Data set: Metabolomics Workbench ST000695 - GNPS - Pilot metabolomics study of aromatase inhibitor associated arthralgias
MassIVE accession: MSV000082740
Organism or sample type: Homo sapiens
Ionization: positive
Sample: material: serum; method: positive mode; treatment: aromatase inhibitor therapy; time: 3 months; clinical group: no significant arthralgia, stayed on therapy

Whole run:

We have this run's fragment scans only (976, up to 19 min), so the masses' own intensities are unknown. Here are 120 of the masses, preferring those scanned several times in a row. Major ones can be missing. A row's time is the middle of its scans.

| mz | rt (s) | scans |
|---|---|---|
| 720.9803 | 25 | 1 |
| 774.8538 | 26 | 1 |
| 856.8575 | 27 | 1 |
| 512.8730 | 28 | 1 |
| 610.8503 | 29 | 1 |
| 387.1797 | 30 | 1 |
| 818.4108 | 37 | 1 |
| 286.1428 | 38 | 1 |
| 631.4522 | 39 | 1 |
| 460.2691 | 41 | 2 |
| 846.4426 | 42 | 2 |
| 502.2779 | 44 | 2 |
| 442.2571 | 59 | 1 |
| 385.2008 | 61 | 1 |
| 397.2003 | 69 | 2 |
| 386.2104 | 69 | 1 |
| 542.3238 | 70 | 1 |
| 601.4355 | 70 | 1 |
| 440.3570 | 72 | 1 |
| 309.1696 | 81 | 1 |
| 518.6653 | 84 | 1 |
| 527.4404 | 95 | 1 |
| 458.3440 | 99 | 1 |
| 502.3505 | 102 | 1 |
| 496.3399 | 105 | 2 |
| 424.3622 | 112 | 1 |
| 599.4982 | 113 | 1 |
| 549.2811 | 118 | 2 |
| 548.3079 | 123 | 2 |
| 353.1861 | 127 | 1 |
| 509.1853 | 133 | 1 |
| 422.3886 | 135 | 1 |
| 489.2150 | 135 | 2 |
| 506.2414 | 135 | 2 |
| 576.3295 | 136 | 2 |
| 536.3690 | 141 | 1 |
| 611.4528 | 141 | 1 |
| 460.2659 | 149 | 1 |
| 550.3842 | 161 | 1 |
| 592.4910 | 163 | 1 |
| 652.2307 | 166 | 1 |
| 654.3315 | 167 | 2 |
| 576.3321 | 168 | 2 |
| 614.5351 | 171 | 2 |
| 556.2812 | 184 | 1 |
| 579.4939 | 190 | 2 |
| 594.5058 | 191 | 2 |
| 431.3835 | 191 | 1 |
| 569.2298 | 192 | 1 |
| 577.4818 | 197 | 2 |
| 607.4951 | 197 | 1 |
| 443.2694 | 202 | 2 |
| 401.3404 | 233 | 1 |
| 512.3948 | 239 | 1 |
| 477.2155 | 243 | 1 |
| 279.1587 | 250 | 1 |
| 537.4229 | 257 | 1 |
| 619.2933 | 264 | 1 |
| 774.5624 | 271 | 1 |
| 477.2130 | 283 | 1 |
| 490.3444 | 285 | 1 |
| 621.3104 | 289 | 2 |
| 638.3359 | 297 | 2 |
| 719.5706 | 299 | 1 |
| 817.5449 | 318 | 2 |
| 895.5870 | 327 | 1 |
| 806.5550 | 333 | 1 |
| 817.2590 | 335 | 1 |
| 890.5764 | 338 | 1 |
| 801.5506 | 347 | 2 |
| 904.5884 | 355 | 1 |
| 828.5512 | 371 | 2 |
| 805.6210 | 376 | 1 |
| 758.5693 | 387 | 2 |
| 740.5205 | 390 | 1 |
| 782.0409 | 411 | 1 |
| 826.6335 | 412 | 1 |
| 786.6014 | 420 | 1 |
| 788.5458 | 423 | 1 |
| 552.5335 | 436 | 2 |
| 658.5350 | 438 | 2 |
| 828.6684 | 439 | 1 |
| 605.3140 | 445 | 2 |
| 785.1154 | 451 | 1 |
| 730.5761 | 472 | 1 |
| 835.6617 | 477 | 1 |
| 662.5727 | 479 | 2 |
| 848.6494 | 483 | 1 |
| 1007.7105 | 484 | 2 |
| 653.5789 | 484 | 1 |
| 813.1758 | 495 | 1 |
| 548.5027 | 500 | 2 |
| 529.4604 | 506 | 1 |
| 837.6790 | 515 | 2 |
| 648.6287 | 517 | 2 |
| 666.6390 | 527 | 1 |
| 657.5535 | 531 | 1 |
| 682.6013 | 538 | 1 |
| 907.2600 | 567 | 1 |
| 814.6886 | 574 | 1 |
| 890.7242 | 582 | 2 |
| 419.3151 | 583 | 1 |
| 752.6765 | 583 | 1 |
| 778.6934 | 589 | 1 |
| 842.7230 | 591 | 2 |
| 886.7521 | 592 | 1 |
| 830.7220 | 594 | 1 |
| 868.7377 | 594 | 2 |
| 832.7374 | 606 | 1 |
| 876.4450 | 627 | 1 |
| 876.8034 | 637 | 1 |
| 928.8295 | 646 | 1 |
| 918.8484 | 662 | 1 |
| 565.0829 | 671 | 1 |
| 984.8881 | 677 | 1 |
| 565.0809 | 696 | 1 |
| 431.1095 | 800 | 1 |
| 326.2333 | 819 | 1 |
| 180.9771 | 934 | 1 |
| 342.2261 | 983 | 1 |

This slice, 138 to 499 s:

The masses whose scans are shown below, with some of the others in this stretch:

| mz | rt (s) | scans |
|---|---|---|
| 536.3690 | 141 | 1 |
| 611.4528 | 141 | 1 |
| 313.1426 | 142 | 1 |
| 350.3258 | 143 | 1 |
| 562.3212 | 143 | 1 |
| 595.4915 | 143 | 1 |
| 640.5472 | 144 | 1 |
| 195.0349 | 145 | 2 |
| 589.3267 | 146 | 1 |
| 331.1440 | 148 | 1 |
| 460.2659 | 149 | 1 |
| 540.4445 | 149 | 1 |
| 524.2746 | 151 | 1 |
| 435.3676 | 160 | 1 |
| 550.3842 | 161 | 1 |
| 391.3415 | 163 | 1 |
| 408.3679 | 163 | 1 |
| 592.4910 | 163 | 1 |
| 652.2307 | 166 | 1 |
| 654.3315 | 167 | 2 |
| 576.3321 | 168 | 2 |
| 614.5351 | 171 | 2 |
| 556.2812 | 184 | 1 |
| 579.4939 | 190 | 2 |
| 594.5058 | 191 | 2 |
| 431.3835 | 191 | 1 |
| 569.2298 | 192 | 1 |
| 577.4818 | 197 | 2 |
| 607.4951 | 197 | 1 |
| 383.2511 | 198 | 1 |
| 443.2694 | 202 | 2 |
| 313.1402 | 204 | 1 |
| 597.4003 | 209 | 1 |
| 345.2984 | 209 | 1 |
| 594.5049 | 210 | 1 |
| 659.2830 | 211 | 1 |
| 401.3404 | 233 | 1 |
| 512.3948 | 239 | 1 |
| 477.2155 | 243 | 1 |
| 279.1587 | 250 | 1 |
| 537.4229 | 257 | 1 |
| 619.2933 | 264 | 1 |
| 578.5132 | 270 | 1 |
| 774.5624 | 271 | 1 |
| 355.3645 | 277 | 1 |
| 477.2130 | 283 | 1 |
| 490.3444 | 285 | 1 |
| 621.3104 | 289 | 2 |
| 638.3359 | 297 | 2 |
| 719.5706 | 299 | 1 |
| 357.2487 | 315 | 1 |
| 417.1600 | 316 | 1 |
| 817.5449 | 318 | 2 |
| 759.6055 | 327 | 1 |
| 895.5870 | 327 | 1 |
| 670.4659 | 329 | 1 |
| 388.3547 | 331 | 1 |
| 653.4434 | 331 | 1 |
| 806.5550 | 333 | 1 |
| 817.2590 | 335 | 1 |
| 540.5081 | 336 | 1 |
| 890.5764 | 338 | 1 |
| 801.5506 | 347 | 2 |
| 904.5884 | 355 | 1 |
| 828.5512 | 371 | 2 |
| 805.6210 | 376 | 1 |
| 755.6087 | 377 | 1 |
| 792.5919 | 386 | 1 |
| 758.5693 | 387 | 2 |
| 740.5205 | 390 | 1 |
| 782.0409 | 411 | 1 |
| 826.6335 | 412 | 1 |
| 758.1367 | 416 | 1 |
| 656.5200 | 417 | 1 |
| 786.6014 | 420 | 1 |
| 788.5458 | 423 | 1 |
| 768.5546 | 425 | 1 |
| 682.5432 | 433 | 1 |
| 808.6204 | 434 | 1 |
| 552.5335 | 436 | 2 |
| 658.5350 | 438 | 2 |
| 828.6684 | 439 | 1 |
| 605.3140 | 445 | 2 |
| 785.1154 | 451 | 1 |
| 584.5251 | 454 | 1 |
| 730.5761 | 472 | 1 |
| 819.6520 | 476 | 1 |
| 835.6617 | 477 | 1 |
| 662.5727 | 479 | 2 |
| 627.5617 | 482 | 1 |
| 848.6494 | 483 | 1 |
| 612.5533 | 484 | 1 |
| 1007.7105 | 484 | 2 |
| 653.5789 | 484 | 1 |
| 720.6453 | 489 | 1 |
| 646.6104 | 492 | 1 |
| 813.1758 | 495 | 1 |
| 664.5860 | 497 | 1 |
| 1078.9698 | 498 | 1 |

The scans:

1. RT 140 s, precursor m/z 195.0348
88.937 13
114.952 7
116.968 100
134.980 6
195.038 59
Reads as inorganic or metal-containing ion. Confidence 0.80.

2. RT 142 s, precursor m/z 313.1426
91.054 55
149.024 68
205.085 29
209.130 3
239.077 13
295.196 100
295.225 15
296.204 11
Benzyl butyl phthalate, CCCCOC(=O)c1ccccc1C(=O)OCc1ccccc1 or a close isomer (C19H20O4, [M+H]+). Confidence 0.92.
Annotated peaks: m/z 91.054 C7H7+; m/z 149.024 C8H5O3+; m/z 205.085 C12H13O3+

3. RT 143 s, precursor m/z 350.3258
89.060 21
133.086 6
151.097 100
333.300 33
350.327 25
Tentatively 2-[2-(2-tridecoxyethoxy)ethoxy]ethanol, CCCCCCCCCCCCCOCCOCCOCCO or a related isomer (C19H40O4, [M+NH4]+). Confidence 0.51. Class: Organooxygen compounds.
Annotated peaks: m/z 151.097 C6H15O4+; m/z 333.300 C19H41O4+ (NH3 lost); m/z 350.327 C19H44NO4+ precursor

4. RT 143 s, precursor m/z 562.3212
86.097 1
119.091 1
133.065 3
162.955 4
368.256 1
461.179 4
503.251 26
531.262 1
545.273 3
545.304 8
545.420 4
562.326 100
A weak lead: LPC 18:0, C26H54NO7P, [M+K]+. Confidence 0.59.
Annotated peaks: m/z 133.065 C9H9O+; m/z 162.955 C2H5KO4P+; m/z 503.251 C23H45KO7P+ (C3H9N lost); m/z 545.304 C26H51KO7P+ (NH3 lost); m/z 562.326 C26H54KNO7P+ precursor

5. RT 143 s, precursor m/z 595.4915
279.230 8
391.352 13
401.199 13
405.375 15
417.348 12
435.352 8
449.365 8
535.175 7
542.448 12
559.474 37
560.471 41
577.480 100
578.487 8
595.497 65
Likely formula C36H66O6 ([M+H]+, ion C36H67O6+). Confidence 0.83.
Ranked candidates for C36H66O6 [M+H]+: CCCCCCC(O)CC=CCCCCCCC(C(=O)O)C(=CCC(O)CCCCCC)CCCCCCCC(=O)O: 0.05; CCCCCCC(O)CC=CCCCCCCC(C(=O)O)C(=CCCCCCCCCO)CCCCCCCC(=O)O: 0.04; not listed: 0.91
Annotated peaks: m/z 405.375 C27H49O2+; m/z 449.365 C28H49O4+; m/z 559.474 C36H63O4+ (2 H2O lost); m/z 577.480 C36H65O5+ (H2O lost); m/z 595.497 C36H67O6+ precursor

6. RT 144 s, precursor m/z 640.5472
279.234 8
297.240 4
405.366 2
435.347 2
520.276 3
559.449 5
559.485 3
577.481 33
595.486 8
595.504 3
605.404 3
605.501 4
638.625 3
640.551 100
Tentative composition C38H74NO6+.
Annotated peaks: m/z 279.234 C18H31O2+; m/z 577.481 C36H65O5+; m/z 640.551 C38H74NO6+ precursor

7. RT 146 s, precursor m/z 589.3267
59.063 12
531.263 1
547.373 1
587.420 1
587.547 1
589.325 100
Tentative composition C35H45N2O6+. This ion alone may not settle the call.

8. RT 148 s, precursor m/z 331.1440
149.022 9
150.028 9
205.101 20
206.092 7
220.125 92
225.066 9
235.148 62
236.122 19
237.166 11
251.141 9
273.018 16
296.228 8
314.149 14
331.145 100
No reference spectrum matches. No confident formula.

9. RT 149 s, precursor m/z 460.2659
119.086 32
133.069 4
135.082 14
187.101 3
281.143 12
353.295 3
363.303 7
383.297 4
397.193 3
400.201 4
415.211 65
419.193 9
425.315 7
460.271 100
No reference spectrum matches. No confident formula. Neutral losses: C2H7N to 415.211. By mass alone: 119.086 C9H11+.

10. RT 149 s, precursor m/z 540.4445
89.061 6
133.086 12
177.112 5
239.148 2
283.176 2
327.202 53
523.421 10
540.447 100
Likely formula C28H58O8 ([M+NH4]+, ion C28H62NO8+). Confidence 0.87.
Ranked candidates for C28H58O8 [M+NH4]+: CCCCCCCCCCCCCCOCCOCCOCCOCCOCCOCCOCCO: 0.26; CCCCCCCCCCCCC(C)OCCOCCOCCOCCOCCOCCOCCO (in silico): 0.06; not listed: 0.68
Annotated peaks: m/z 327.202 C14H31O8+; m/z 523.421 C28H59O8+ (NH3 lost); m/z 540.447 C28H62NO8+ precursor

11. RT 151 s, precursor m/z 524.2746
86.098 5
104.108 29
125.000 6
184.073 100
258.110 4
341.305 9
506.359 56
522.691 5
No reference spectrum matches. No confident formula. By mass alone: 104.108 C5H14NO+, 86.098 C5H12N+.

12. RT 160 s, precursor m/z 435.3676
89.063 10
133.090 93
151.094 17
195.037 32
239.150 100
Tentatively CCCCCCCCCCCCCCOCCOCCOCCOCCOCCO or a related isomer (C24H50O6, [M+H]+).

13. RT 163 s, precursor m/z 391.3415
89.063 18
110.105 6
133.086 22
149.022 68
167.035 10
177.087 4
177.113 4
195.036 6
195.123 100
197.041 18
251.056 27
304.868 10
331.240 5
Composition C22H47O5+; not identified further. This ion alone may not settle the call.

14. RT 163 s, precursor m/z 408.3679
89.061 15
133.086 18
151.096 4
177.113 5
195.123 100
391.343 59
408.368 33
Tentatively 2-[2-[2-(2-tetradecoxyethoxy)ethoxy]ethoxy]ethanol, CCCCCCCCCCCCCCOCCOCCOCCOCCO or a related isomer (C22H46O5, [M+NH4]+). Confidence 0.51.
Annotated peaks: m/z 195.123 C8H19O5+; m/z 391.343 C22H47O5+ (NH3 lost); m/z 408.368 C22H50NO5+ precursor

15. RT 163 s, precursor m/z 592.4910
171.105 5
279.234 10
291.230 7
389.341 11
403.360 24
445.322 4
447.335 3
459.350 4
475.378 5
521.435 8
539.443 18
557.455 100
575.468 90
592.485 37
Likely formula C36H62O5 ([M+NH4]+, ion C36H66NO5+). Confidence 0.91.
Annotated peaks: m/z 279.234 C18H31O2+; m/z 389.341 C26H45O2+; m/z 403.360 C27H47O2+; m/z 475.378 C30H51O4+; m/z 521.435 C36H57O2+; m/z 539.443 C36H59O3+ (2 H2O + NH3 lost); m/z 557.455 C36H61O4+ (H2O + NH3 lost); m/z 575.468 C36H63O5+ (NH3 lost)

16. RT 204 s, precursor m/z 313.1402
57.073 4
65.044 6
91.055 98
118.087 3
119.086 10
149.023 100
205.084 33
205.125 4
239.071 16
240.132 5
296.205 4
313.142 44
Benzyl butyl phthalate, CCCCOC(=O)c1ccccc1C(=O)OCc1ccccc1 or a close isomer (C19H20O4, [M+H]+). Confidence 0.93.
Ranked candidates for C19H20O4 [M+H]+: Benzyl butyl phthalate, CCCCOC(=O)c1ccccc1C(=O)OCc1ccccc1: 0.45; not listed: 0.55
Annotated peaks: m/z 91.055 C7H7+; m/z 119.086 C9H11+; m/z 149.023 C8H5O3+; m/z 239.071 C15H11O3+ (C4H10O lost); m/z 313.142 C19H21O4+ precursor

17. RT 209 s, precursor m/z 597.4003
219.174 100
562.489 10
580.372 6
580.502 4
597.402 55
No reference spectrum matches. Candidate ion formulas, none certain: C34H53N4O5+, score 0.28.

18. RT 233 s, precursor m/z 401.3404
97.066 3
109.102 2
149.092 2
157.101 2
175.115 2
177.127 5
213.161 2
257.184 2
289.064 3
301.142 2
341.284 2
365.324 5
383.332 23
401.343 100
Composition C27H45O2+; not identified further. Confidence 1.00.
Annotated peaks: m/z 97.066 C6H9O+; m/z 109.102 C8H13+; m/z 157.101 C12H13+; m/z 177.127 C12H17O+; m/z 341.284 C24H37O+ (C3H8O lost); m/z 365.324 C27H41+ (2 H2O lost); m/z 383.332 C27H43O+ (H2O lost); m/z 401.343 C27H45O2+ precursor

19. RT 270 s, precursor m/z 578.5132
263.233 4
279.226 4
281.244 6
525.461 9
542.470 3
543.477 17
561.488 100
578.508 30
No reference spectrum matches. No confident formula. Neutral losses: NH3 to 561.488, H2O + NH3 to 543.477.

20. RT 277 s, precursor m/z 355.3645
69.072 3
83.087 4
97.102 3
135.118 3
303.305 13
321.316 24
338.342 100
Composition C22H47N2O+; not identified further. Confidence 0.97.
Annotated peaks: m/z 338.342 C22H44NO+ (NH3 lost)

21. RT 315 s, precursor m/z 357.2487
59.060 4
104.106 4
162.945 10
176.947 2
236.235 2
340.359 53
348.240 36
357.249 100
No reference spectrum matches. No confident formula. By mass alone: 104.106 C5H14NO+, 59.060 C2H7N2+.

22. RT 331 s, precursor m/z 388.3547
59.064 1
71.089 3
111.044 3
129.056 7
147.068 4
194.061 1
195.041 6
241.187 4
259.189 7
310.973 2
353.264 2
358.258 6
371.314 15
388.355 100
Tentative composition C24H47NNaO+. This ion alone may not settle the call.

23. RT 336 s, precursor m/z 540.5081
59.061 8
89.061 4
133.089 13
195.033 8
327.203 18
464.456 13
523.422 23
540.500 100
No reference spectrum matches. No confident formula. By mass alone: 89.061 C4H9O2+, 59.061 C2H7N2+.

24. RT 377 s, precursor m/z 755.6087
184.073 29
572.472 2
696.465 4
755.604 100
SM 38:3;O2, C43H83N2O6P, [M+H]+; sphingomyelin by its class-specific fragments. Sum composition; the individual chains are not resolved.
Annotated peaks: m/z 184.073 C5H15NO4P+; m/z 755.604 C43H84N2O6P+ precursor

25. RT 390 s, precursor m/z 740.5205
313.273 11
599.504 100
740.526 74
Composition C41H75NO8P+; not identified further. Confidence 0.99.
Annotated peaks: m/z 313.273 C19H37O3+; m/z 599.504 C39H67O4+; m/z 740.526 C41H75NO8P+ precursor

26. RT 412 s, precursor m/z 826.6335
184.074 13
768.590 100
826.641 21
Likely formula C47H88NO8P ([M+H]+, ion C47H89NO8P+). This scan alone may not settle the call. Confidence 0.73.
Annotated peaks: m/z 184.074 C5H15NO4P+; m/z 768.590 C44H83NO7P+ (C3H6O lost); m/z 826.641 C47H89NO8P+ precursor

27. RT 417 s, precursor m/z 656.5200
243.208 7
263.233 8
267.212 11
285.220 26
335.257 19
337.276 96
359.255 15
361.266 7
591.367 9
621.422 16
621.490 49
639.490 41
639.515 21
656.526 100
Composition C41H70NO5+; not identified further. Confidence 1.00. Class: Glycerolipids.
Annotated peaks: m/z 267.212 C20H27+; m/z 285.220 C20H29O+; m/z 335.257 C21H35O3+; m/z 337.276 C21H37O3+; m/z 621.490 C41H65O4+ (H2O + NH3 lost); m/z 656.526 C41H70NO5+ precursor

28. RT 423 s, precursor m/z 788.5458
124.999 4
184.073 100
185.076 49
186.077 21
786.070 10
Likely the lipid PS 36:2 (C42H78NO10P, [M+H]+). Confidence 0.83.
Annotated peaks: m/z 124.999 C2H6O4P+; m/z 184.073 C5H15NO4P+

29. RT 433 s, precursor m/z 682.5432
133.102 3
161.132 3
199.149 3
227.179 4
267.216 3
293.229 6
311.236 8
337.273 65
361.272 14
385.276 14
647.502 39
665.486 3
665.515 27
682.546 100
diacylglycerol; DG 40:8; C43H68O5; [M+NH4]+.
Annotated peaks: m/z 133.102 C10H13+; m/z 161.132 C12H17+; m/z 199.149 C15H19+; m/z 227.179 C17H23+; m/z 293.229 C22H29+; m/z 311.236 C22H31O+; m/z 337.273 C21H37O3+; m/z 361.272 C23H37O3+; m/z 385.276 C25H37O3+; m/z 647.502 C43H67O4+ (H2O + NH3 lost); m/z 665.515 C43H69O5+ (NH3 lost); m/z 682.546 C43H72NO5+ precursor

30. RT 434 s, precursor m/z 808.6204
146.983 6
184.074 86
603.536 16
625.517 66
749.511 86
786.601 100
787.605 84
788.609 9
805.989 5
Tentative composition C45H88NNaO7P+. This ion alone may not settle the call.

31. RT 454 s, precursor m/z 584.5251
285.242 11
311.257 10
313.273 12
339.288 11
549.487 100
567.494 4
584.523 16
Likely formula C35H66O5 ([M+NH4]+, ion C35H70NO5+). Confidence 1.00.
Annotated peaks: m/z 285.242 C17H33O3+; m/z 311.257 C19H35O3+; m/z 313.273 C19H37O3+; m/z 339.288 C21H39O3+; m/z 549.487 C35H65O4+ (H2O + NH3 lost); m/z 584.523 C35H70NO5+ precursor

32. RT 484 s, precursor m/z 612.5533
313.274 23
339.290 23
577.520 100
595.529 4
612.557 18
Likely formula C37H70O5 ([M+NH4]+, ion C37H74NO5+). Confidence 0.93.
Annotated peaks: m/z 313.274 C19H37O3+; m/z 339.290 C21H39O3+; m/z 577.520 C37H69O4+ (H2O + NH3 lost); m/z 595.529 C37H71O5+ (NH3 lost); m/z 612.557 C37H74NO5+ precursor

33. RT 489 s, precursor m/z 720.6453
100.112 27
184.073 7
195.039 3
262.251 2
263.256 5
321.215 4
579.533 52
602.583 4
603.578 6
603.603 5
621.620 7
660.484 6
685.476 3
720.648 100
Tentative composition C45H86NO5+. This scan alone may not settle the call. Confidence 0.75.
Ranked candidates for C45H85NO5 [M+H]+: CCCCCCCCC=CCCCCCCCC(=O)OCC(COCCN(CC)CC)OC(=O)CCCCCCCC=CCCCCCCCC: 0.16; not listed: 0.84
Annotated peaks: m/z 100.112 C6H14N+; m/z 579.533 C37H71O4+; m/z 621.620 C41H81O3+ (C4H5NO2 lost); m/z 720.648 C45H86NO5+ precursor

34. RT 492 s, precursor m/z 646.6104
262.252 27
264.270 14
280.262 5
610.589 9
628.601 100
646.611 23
Composition C42H80NO3+; not identified further. Confidence 0.99. Class: Sphingolipids.
Annotated peaks: m/z 262.252 C18H32N+; m/z 264.270 C18H34N+; m/z 610.589 C42H76NO+ (2 H2O lost); m/z 628.601 C42H78NO2+ (H2O lost); m/z 646.611 C42H80NO3+ precursor

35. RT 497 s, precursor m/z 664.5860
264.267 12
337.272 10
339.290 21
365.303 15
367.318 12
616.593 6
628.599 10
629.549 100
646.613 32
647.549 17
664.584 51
[M+NH4]+ of DG 38:3, C41H74O5 (rule-based lipid annotation).
Annotated peaks: m/z 337.272 C21H37O3+; m/z 339.290 C21H39O3+; m/z 365.303 C23H41O3+; m/z 629.549 C41H73O4+ (H2O + NH3 lost); m/z 664.584 C41H78NO5+ precursor

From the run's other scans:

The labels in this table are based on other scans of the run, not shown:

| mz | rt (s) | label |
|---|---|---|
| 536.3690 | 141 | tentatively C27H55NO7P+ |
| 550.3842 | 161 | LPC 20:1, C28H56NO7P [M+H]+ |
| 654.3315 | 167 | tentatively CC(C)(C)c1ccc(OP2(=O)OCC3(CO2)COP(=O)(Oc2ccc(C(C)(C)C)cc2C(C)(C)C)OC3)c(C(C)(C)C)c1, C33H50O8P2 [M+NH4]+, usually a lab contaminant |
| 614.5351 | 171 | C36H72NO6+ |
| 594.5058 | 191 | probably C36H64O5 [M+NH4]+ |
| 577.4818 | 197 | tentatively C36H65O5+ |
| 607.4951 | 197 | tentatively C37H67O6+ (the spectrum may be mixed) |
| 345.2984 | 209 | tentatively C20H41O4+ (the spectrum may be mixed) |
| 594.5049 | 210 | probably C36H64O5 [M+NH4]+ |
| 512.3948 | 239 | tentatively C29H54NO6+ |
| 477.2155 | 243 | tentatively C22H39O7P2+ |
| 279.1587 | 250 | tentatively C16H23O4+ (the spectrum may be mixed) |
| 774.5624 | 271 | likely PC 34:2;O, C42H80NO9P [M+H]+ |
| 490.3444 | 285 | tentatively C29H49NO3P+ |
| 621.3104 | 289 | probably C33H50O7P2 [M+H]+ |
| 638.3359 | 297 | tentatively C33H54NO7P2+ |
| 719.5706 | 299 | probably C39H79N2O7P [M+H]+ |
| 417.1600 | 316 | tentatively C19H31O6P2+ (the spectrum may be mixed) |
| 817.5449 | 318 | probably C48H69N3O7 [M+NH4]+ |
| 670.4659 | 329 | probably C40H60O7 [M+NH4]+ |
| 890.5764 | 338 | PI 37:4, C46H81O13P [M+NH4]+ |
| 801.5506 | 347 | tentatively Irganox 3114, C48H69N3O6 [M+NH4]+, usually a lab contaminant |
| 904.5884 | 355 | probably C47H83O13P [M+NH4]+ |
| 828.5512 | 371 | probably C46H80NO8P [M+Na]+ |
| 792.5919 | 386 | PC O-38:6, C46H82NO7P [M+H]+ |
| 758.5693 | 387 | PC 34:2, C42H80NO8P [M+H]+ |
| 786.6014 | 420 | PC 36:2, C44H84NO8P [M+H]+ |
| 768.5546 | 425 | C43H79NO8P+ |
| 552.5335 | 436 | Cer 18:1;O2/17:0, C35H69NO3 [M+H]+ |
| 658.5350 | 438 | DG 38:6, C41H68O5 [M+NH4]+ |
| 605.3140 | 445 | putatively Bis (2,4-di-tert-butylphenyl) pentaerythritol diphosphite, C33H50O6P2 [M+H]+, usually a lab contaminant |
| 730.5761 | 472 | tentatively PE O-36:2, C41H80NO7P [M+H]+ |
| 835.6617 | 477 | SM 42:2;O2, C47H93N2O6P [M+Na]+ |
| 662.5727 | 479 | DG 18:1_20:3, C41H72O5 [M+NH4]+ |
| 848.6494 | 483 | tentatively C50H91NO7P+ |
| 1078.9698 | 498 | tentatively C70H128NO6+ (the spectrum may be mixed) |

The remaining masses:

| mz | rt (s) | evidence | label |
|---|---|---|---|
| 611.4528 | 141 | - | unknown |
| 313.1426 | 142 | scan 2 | Benzyl butyl phthalate or an isomer, C19H20O4 [M+H]+, usually a lab contaminant |
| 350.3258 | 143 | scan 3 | tentatively 2-[2-(2-tridecoxyethoxy)ethoxy]ethanol or an isomer, C19H40O4 [M+NH4]+, usually a lab contaminant |
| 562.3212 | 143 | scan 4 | tentatively LPC 18:0, C26H54NO7P [M+K]+ |
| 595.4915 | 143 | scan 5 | probably C36H66O6 [M+H]+ |
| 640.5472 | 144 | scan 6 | tentatively C38H74NO6+ |
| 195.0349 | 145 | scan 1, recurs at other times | probably an inorganic or metal-containing ion (perhaps background, or a peak's tail) |
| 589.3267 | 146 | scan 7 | tentatively C35H45N2O6+ |
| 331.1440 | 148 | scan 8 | unknown |
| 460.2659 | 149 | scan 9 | unknown |
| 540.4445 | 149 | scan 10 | probably C28H58O8 [M+NH4]+, in a PEG-type series, so probably a contaminant |
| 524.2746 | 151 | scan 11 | unknown |
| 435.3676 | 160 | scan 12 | tentatively CCCCCCCCCCCCCCOCCOCCOCCOCCOCCO or an isomer, C24H50O6 [M+H]+, usually a lab contaminant |
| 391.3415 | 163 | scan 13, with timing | probably [M+H]+ of the molecule that gives 408.3679 (C22H46O5), usually a lab contaminant |
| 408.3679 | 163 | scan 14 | tentatively 2-[2-[2-(2-tetradecoxyethoxy)ethoxy]ethoxy]ethanol or an isomer, C22H46O5 [M+NH4]+, usually a lab contaminant |
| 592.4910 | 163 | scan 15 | probably C36H62O5 [M+NH4]+ |
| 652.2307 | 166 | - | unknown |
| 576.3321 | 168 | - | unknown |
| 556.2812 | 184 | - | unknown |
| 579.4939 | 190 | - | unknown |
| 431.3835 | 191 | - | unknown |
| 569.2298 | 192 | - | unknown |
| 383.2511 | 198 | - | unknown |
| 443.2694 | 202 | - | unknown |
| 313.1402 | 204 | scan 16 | Benzyl butyl phthalate or an isomer, C19H20O4 [M+H]+, usually a lab contaminant |
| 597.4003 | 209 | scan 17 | unknown |
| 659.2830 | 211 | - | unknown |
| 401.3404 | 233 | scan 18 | C27H45O2+ |
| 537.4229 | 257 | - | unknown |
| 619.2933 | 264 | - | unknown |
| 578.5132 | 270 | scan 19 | unknown |
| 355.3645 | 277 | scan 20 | C22H47N2O+ |
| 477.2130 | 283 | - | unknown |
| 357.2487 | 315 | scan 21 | unknown |
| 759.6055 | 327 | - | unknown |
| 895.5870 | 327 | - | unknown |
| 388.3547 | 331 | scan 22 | tentatively C24H47NNaO+ |
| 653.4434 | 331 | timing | probably [M+H]+ of the molecule that gives 670.4659 (C40H60O7) |
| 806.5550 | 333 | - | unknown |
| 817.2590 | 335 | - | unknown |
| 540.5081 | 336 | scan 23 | unknown |
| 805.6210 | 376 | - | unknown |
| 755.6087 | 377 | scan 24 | SM 38:3;O2, C43H83N2O6P [M+H]+ |
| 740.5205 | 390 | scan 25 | C41H75NO8P+ |
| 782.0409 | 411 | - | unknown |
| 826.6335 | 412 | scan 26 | probably C47H88NO8P [M+H]+ |
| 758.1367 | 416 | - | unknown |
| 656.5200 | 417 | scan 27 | C41H70NO5+ |
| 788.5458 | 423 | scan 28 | likely PS 36:2, C42H78NO10P [M+H]+ |
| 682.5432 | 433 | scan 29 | DG 40:8, C43H68O5 [M+NH4]+ |
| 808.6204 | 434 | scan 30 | tentatively C45H88NNaO7P+ |
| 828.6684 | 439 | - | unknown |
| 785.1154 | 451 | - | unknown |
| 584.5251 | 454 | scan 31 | probably C35H66O5 [M+NH4]+ |
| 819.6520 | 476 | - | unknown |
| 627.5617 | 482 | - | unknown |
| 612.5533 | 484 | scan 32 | probably C37H70O5 [M+NH4]+ |
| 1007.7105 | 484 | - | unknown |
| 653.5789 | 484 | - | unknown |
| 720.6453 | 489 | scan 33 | tentatively C45H86NO5+ |
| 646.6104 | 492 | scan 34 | C42H80NO3+ |
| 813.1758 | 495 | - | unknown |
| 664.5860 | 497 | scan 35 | DG 38:3, C41H74O5 [M+NH4]+ |

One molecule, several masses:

- At 163 s, 2 masses probably come from one molecule, tentatively 2-[2-[2-(2-tetradecoxyethoxy)ethoxy]ethoxy]ethanol or an isomer (C22H46O5), usually a lab contaminant: 408.3679 [M+NH4]+ and 391.3415 [M+H]+.
- At 329 s, 2 masses probably come from one molecule, C40H60O7: 670.4659 [M+NH4]+ and 653.4434 [M+H]+.